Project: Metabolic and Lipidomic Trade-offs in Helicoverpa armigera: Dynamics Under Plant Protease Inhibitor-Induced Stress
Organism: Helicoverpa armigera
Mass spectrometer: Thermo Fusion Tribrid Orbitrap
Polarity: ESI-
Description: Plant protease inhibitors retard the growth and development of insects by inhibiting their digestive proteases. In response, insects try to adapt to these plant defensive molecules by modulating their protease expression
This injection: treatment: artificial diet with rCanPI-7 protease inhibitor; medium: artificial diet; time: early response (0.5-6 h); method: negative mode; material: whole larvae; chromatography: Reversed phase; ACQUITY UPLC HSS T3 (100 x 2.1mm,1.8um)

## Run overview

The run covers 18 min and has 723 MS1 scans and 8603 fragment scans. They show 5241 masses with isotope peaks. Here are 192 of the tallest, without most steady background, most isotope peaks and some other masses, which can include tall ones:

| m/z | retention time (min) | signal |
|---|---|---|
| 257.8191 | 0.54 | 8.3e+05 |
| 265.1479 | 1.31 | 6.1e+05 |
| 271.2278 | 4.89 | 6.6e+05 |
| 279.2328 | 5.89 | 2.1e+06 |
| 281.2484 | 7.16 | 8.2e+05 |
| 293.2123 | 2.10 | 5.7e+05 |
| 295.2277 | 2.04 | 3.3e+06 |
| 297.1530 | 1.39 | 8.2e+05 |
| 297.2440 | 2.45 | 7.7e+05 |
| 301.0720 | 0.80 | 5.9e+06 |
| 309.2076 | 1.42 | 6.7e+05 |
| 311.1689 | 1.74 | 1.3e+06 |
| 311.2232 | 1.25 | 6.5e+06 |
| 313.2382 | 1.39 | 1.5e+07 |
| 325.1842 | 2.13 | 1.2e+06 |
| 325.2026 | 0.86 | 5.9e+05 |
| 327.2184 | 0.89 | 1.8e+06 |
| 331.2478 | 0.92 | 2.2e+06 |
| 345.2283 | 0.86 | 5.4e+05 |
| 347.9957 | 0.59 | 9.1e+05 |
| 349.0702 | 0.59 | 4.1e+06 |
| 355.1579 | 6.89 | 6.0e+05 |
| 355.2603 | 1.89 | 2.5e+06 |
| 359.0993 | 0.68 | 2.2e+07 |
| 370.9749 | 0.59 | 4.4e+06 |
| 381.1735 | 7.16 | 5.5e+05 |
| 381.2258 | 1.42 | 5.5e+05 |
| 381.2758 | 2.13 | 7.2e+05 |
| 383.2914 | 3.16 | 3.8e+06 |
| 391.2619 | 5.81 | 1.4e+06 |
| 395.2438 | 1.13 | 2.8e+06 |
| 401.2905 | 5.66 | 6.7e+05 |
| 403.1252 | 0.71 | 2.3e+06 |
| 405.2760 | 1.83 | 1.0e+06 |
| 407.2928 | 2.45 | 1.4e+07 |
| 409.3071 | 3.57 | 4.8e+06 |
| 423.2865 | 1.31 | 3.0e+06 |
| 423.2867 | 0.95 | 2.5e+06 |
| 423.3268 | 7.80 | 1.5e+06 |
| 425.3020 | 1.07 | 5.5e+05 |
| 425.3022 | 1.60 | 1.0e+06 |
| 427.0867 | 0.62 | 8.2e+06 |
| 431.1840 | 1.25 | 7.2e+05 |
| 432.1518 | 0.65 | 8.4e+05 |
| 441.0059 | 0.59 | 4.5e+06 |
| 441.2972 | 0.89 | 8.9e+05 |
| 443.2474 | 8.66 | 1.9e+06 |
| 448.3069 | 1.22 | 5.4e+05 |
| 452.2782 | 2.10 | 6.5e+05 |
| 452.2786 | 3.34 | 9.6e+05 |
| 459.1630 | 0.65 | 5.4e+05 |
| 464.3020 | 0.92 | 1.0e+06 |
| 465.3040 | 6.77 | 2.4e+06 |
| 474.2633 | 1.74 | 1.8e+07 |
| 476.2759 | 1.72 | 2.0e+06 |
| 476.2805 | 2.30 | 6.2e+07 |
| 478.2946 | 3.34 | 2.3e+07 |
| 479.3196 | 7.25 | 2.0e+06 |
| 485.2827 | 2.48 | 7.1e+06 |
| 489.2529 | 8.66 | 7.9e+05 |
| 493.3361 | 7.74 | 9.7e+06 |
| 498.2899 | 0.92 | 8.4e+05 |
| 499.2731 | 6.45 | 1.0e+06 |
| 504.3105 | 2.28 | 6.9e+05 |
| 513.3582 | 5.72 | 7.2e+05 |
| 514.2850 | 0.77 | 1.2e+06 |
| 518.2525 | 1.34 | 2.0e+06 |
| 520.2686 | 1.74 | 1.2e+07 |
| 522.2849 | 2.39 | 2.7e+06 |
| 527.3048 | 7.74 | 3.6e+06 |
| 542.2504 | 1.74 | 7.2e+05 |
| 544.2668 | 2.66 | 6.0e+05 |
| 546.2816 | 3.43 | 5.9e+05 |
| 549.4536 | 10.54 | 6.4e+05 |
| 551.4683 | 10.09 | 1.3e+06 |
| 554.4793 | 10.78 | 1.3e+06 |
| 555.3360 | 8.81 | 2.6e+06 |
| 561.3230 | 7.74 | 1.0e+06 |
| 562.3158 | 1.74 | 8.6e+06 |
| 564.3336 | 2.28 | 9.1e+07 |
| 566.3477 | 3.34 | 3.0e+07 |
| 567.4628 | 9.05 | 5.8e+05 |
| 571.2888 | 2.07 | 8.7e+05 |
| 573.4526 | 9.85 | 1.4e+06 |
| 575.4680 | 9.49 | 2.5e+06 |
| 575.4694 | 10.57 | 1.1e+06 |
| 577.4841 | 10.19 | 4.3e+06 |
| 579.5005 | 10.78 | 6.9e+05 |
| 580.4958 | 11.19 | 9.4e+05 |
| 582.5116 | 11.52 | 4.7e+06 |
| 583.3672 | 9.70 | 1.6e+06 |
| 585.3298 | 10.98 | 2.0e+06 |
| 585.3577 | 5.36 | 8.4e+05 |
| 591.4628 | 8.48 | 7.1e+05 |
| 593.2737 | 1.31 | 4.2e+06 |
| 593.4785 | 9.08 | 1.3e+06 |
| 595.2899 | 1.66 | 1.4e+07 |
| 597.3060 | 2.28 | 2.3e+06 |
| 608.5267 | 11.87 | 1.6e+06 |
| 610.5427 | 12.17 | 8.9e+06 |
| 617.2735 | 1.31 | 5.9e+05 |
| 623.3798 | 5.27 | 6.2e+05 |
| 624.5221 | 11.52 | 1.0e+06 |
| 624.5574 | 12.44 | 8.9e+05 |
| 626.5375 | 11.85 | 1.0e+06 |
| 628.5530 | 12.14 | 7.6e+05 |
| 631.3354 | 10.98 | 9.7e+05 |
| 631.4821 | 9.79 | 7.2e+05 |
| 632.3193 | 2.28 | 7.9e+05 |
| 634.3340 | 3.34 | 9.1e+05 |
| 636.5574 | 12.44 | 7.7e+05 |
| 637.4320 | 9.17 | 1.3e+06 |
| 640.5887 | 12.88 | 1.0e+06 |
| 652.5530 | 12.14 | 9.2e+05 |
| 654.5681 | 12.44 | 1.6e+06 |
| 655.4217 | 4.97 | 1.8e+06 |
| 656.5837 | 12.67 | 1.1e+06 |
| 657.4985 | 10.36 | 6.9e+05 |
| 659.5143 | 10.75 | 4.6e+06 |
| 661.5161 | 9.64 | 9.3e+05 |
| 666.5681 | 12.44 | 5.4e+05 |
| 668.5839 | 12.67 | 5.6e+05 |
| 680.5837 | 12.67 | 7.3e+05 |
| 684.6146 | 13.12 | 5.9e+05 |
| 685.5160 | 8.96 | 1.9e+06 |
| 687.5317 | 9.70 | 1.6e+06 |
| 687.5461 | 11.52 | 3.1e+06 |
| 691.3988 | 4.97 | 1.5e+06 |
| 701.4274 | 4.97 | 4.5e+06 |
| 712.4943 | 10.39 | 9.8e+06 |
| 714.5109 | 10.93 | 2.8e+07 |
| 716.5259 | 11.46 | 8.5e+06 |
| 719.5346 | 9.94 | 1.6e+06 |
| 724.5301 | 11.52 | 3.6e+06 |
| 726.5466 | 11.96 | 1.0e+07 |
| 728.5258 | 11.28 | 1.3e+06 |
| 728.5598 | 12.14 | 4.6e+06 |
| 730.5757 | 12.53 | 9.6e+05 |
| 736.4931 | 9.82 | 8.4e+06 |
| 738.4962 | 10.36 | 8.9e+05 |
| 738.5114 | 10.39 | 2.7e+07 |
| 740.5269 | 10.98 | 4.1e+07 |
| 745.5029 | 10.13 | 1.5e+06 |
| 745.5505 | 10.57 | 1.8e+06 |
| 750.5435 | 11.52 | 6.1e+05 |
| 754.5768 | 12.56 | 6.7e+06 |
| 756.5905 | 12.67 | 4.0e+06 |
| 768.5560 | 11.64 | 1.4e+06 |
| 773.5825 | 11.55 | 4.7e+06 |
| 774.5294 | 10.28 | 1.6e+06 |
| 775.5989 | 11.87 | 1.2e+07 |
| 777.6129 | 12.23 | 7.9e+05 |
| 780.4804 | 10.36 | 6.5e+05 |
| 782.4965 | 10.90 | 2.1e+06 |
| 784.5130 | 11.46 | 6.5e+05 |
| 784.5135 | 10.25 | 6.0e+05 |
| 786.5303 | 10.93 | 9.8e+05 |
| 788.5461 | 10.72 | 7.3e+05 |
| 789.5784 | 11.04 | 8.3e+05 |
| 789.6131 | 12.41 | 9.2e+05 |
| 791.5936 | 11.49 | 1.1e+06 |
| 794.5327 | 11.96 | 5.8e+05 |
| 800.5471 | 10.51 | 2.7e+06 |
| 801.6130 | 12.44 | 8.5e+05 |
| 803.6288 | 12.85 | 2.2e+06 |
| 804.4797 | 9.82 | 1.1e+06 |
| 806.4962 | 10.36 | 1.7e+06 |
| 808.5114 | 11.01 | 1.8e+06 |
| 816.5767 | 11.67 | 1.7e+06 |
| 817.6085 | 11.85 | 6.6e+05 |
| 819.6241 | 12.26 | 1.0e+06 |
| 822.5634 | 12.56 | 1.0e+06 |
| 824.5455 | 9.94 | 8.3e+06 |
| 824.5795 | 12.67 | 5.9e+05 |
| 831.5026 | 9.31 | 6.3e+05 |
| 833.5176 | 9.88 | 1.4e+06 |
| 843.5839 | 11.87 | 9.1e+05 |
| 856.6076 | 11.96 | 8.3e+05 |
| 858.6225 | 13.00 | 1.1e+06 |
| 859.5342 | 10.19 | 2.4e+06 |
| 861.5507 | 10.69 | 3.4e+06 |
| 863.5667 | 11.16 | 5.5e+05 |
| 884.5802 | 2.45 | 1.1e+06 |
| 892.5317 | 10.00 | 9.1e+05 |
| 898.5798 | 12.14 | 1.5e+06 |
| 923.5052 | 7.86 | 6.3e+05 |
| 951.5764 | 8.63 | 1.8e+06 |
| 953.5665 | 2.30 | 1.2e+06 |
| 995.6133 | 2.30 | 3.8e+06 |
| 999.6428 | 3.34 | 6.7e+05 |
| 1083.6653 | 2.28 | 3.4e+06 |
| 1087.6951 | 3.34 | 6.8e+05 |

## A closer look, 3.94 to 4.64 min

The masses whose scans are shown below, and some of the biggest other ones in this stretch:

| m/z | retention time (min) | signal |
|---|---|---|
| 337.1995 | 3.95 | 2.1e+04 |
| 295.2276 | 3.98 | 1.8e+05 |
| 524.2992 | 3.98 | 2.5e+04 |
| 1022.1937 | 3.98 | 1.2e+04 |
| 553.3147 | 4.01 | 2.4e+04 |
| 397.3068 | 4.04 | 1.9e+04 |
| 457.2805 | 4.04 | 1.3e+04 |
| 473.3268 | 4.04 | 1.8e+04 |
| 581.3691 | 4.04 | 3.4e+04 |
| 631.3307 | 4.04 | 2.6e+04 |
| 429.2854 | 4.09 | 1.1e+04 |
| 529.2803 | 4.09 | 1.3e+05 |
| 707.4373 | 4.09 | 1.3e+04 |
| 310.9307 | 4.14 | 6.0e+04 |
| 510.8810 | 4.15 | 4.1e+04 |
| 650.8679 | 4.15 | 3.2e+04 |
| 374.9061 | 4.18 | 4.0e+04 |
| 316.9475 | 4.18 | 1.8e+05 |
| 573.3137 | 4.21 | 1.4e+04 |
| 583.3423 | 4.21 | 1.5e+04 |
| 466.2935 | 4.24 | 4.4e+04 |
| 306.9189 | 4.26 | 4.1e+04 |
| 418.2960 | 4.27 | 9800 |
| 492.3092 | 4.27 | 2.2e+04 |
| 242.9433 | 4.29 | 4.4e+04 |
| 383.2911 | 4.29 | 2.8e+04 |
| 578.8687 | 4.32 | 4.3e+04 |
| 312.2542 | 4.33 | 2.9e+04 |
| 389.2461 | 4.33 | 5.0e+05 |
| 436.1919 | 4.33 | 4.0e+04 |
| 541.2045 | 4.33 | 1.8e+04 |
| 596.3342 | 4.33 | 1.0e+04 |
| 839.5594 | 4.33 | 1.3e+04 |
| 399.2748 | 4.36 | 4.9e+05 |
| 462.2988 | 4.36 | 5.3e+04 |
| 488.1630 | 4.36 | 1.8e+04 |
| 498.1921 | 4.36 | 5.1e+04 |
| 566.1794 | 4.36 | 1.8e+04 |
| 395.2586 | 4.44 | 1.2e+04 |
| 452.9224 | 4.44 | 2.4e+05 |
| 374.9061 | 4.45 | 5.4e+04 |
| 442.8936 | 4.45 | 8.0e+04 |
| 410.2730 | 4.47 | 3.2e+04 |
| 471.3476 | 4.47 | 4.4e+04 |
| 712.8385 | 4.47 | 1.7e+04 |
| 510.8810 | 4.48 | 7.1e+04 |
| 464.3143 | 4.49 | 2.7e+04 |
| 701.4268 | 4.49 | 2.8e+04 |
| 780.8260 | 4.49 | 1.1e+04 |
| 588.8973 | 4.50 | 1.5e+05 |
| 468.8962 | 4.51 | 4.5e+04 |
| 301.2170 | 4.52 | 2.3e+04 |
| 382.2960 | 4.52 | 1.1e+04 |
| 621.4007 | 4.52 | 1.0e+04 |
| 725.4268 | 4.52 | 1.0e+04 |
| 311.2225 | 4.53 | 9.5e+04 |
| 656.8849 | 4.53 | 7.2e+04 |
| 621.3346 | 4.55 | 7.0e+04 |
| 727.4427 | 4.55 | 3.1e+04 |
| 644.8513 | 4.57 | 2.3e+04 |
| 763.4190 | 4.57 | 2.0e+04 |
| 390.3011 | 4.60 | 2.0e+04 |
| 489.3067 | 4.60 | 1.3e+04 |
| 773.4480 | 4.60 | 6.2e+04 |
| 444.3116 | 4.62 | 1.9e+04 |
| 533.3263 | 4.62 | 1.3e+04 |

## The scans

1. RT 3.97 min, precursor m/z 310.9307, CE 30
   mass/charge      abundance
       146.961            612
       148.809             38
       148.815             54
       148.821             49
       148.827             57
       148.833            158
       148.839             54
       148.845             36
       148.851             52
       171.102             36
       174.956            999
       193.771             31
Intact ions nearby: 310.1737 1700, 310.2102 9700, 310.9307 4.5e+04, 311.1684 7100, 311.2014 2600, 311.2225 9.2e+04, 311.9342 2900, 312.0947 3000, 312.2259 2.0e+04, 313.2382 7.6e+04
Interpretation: Likely inorganic or metal-containing ion. The spectrum may be mixed.

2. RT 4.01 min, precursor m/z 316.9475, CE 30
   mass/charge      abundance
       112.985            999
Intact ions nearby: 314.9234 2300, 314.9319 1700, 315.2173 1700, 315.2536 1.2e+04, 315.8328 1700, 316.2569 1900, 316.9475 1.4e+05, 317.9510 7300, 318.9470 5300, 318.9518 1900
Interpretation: Likely inorganic or metal-containing ion.

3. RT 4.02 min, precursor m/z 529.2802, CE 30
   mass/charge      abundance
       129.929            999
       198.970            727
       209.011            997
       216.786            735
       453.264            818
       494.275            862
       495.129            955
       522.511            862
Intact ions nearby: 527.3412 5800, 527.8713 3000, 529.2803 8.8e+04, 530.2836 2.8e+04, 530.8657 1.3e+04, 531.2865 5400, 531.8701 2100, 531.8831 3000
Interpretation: Ion formula probably C30H41O8-. Much of the strong signal is not assigned to this ion.

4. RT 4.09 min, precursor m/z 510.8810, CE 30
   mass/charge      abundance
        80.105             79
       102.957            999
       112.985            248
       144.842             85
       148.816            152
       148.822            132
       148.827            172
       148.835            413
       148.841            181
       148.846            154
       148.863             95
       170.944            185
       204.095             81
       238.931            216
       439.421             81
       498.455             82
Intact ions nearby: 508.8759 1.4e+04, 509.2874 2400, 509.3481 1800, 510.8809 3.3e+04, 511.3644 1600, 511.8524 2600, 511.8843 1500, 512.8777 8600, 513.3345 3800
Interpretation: Likely inorganic or metal-containing ion.

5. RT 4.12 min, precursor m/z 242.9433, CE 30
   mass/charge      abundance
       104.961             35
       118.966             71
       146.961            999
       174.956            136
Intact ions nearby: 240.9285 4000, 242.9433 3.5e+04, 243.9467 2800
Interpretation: Likely inorganic or metal-containing ion. A better scan would help confirm this.

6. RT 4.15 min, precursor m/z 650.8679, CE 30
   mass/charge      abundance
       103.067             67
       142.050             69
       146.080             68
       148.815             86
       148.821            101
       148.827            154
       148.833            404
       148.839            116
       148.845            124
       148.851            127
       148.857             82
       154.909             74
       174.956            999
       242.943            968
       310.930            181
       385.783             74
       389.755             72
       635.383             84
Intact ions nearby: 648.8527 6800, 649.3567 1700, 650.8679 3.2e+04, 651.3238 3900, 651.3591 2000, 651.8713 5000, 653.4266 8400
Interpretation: Likely inorganic or metal-containing ion.

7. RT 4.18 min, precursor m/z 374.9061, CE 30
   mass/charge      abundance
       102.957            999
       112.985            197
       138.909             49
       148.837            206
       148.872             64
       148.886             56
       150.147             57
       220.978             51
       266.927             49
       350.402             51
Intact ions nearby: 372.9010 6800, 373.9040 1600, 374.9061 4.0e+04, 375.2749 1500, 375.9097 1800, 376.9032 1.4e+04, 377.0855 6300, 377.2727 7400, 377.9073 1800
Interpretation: Likely inorganic or metal-containing ion.

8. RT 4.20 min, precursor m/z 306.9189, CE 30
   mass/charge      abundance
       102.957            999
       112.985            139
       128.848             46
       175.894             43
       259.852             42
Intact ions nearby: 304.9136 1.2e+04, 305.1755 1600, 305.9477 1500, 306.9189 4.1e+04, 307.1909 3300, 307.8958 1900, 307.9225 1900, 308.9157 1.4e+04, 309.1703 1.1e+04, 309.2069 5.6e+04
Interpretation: Likely inorganic or metal-containing ion.

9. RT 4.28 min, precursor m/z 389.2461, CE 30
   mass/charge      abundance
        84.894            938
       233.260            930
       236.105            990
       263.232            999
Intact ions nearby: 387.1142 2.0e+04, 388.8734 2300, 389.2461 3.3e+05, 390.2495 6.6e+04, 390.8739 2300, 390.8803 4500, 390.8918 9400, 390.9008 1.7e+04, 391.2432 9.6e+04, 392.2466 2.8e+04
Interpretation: Ion formula probably C20H38O5P-. Another ion of the same compound would help confirm this. Much of the strong signal is not assigned to this ion.

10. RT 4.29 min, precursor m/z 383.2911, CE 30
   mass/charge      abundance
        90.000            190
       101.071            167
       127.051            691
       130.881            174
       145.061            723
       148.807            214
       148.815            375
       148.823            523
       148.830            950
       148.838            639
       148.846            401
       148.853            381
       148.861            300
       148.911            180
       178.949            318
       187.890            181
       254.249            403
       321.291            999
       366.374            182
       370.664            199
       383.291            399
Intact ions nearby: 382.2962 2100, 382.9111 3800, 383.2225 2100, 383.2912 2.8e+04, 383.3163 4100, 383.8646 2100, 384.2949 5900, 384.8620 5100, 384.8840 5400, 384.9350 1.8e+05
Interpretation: Likely Gln-C16:0, CCCCCCCCCCCCCCCC(=O)NC(CCC(N)=O)C(=O)O or a close isomer (C21H40N2O4, [M-H]-). Much of the strong signal is not assigned to this ion.

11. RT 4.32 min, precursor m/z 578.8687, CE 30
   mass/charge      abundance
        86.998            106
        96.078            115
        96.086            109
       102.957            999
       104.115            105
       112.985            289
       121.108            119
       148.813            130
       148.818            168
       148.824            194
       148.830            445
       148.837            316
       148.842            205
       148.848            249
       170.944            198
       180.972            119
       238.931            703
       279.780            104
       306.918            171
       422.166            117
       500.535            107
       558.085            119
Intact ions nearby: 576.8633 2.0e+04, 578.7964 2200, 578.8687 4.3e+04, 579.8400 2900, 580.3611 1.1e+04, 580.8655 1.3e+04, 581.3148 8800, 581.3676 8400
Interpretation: Likely inorganic or metal-containing ion.

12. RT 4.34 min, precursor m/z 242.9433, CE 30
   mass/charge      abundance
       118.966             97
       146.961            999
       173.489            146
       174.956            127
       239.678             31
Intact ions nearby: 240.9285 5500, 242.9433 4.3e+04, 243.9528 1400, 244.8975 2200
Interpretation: Likely inorganic or metal-containing ion. A better scan would help confirm this.

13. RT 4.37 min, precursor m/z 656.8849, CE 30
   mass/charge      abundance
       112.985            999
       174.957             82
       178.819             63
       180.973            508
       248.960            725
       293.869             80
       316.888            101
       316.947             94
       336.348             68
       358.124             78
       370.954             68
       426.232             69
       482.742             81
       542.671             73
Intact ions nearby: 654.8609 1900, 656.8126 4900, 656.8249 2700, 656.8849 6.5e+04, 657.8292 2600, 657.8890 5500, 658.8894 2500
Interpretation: Likely inorganic or metal-containing ion.

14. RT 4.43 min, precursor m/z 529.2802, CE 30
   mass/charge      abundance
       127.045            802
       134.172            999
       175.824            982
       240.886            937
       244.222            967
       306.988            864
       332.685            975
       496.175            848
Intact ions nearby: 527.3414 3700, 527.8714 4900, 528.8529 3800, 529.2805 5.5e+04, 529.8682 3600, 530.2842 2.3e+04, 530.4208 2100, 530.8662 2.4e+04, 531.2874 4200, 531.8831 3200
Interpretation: Ion formula probably C30H41O8-. A better scan would help confirm this. Much of the strong signal is not assigned to this ion.

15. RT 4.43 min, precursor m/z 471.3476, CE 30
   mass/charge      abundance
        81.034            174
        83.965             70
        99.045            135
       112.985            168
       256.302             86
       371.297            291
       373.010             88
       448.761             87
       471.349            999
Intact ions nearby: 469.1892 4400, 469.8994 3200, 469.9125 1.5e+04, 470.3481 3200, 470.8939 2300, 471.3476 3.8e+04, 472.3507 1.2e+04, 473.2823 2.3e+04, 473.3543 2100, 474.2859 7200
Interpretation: Ion C30H47O4-, likely [M-H]- of C30H48O4; structure open. A better scan would help confirm this.
Fragment ions: 471.349 precursor | 371.297 C25H39O2- | 99.045 C5H7O2- | 81.034 C5H5O-

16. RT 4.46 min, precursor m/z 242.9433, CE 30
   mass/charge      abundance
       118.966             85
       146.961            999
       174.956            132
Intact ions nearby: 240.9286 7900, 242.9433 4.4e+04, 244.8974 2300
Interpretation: Likely inorganic or metal-containing ion. A better scan would help confirm this.

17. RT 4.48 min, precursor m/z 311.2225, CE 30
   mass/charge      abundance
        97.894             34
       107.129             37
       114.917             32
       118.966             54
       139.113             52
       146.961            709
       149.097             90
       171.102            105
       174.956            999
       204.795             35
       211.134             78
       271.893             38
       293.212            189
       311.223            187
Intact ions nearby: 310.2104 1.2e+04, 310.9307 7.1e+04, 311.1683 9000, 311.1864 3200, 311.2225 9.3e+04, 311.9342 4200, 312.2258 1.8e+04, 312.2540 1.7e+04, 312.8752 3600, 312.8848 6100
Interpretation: Ion formula probably C18H31O4-. Much of the strong signal is not assigned to this ion.

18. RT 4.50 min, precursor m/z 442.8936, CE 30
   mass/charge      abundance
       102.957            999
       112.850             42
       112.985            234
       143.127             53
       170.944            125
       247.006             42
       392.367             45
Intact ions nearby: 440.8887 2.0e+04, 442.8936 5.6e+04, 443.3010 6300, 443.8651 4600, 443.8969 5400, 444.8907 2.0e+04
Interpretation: Likely inorganic or metal-containing ion.

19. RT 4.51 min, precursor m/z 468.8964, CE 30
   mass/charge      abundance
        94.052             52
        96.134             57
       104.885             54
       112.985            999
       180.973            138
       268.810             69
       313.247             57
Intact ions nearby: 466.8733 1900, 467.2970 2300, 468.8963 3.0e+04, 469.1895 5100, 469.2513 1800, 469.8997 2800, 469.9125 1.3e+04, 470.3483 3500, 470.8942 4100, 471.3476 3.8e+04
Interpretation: Likely inorganic or metal-containing ion.

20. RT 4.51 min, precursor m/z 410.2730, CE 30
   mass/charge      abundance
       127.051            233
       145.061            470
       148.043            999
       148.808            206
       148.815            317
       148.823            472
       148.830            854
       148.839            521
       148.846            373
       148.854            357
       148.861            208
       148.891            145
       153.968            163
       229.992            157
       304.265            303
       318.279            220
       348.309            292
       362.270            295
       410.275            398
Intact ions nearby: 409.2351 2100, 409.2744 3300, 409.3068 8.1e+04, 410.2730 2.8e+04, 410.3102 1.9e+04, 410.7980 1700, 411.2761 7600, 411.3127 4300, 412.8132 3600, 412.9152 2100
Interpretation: Ion formula probably C23H40NO3S-. A better scan would help confirm this. Much of the strong signal is not assigned to this ion.

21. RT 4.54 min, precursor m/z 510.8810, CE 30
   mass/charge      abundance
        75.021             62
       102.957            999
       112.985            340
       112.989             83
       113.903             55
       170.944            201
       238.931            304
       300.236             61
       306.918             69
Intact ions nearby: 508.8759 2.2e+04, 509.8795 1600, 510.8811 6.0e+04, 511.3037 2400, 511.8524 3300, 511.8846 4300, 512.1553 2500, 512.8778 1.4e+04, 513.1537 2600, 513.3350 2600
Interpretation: Likely inorganic or metal-containing ion.

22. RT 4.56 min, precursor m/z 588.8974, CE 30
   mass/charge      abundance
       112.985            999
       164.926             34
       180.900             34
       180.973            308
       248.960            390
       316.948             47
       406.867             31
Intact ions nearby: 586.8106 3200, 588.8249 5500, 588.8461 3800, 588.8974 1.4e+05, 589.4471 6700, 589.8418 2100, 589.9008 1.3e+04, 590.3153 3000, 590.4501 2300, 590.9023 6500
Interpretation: Likely inorganic or metal-containing ion.

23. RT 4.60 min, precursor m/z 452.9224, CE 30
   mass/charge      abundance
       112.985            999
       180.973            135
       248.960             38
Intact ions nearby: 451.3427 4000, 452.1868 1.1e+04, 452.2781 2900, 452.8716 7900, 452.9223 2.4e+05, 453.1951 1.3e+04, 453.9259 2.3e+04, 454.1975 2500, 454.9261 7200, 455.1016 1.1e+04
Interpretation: Likely inorganic or metal-containing ion.

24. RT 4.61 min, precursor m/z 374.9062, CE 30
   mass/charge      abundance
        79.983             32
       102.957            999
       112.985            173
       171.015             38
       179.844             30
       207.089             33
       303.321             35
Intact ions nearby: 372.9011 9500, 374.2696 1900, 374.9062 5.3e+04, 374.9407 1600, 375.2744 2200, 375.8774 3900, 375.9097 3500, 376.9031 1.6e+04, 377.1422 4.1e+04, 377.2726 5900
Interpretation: Likely inorganic or metal-containing ion.

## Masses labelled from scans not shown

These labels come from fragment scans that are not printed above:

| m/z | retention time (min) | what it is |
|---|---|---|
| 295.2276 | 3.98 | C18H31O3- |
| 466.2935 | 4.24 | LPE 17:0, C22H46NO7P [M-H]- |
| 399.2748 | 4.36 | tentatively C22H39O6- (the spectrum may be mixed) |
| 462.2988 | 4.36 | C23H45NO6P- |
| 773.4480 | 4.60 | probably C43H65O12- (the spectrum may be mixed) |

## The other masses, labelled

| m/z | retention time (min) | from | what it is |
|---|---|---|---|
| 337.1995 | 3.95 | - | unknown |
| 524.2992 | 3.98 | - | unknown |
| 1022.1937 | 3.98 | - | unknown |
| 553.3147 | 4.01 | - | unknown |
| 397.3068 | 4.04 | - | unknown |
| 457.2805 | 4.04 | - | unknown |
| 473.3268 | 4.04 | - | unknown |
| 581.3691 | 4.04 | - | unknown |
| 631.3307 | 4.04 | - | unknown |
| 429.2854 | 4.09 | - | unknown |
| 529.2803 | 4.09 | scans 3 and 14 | tentatively C30H41O8- (the spectrum may be mixed) |
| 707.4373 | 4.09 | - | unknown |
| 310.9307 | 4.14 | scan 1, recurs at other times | probably an inorganic or metal-containing ion (perhaps background, or a peak's tail) |
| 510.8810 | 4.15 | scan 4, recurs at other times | probably an inorganic or metal-containing ion (perhaps background, or a peak's tail) |
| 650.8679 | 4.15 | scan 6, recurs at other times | probably an inorganic or metal-containing ion (perhaps background, or a peak's tail) |
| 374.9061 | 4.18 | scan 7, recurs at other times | probably an inorganic or metal-containing ion (perhaps background, or a peak's tail) |
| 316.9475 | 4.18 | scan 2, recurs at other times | probably an inorganic or metal-containing ion (perhaps background, or a peak's tail) |
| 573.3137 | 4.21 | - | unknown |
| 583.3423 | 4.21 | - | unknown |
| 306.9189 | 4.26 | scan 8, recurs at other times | probably an inorganic or metal-containing ion (perhaps background, or a peak's tail) |
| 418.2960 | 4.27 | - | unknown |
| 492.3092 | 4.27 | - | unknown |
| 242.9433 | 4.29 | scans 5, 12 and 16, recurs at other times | probably an inorganic or metal-containing ion (perhaps background, or a peak's tail) |
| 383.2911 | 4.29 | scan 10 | likely Gln-C16:0 or an isomer, C21H40N2O4 [M-H]- (the spectrum may be mixed) |
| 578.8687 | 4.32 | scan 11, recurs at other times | probably an inorganic or metal-containing ion (perhaps background, or a peak's tail) |
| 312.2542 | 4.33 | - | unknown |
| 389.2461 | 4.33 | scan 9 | tentatively C20H38O5P- (the spectrum may be mixed) |
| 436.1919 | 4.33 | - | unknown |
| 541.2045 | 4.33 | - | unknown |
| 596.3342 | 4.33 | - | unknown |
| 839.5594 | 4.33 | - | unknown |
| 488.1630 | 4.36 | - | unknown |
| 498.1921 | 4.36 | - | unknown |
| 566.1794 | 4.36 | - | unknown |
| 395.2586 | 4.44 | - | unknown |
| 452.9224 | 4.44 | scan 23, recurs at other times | probably an inorganic or metal-containing ion (perhaps background, or a peak's tail) |
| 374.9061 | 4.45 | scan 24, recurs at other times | probably an inorganic or metal-containing ion (perhaps background, or a peak's tail) |
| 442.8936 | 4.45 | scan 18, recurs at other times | probably an inorganic or metal-containing ion (perhaps background, or a peak's tail) |
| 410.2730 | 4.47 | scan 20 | tentatively C23H40NO3S- (the spectrum may be mixed) |
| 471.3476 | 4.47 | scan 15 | probably C30H48O4 [M-H]- |
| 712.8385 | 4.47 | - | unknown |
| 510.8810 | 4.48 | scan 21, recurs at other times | probably an inorganic or metal-containing ion (perhaps background, or a peak's tail) |
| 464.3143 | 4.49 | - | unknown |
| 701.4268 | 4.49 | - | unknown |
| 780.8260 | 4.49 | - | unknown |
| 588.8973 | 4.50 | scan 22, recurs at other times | probably an inorganic or metal-containing ion (perhaps background, or a peak's tail) |
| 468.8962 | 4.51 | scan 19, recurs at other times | probably an inorganic or metal-containing ion (perhaps background, or a peak's tail) |
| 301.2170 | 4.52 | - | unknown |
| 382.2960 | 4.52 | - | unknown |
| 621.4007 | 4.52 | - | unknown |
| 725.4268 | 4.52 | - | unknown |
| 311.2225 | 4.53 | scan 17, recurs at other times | tentatively C18H31O4- (the spectrum may be mixed) (perhaps background, or a peak's tail) |
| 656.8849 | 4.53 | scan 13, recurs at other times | probably an inorganic or metal-containing ion (perhaps background, or a peak's tail) |
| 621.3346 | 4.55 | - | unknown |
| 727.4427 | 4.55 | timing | probably [M-H]- of the molecule that gives 773.4480 (C42H64O10) |
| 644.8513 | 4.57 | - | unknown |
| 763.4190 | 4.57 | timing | probably [M+Cl]- of the molecule that gives 773.4480 (C42H64O10) |
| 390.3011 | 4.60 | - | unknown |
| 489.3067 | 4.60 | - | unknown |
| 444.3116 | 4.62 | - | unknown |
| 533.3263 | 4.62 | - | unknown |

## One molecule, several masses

- At 4.60 min, 3 masses probably come from one molecule, C42H64O10: 773.4480 [M+HCOO]-, 727.4427 [M-H]- and 763.4190 [M+Cl]-.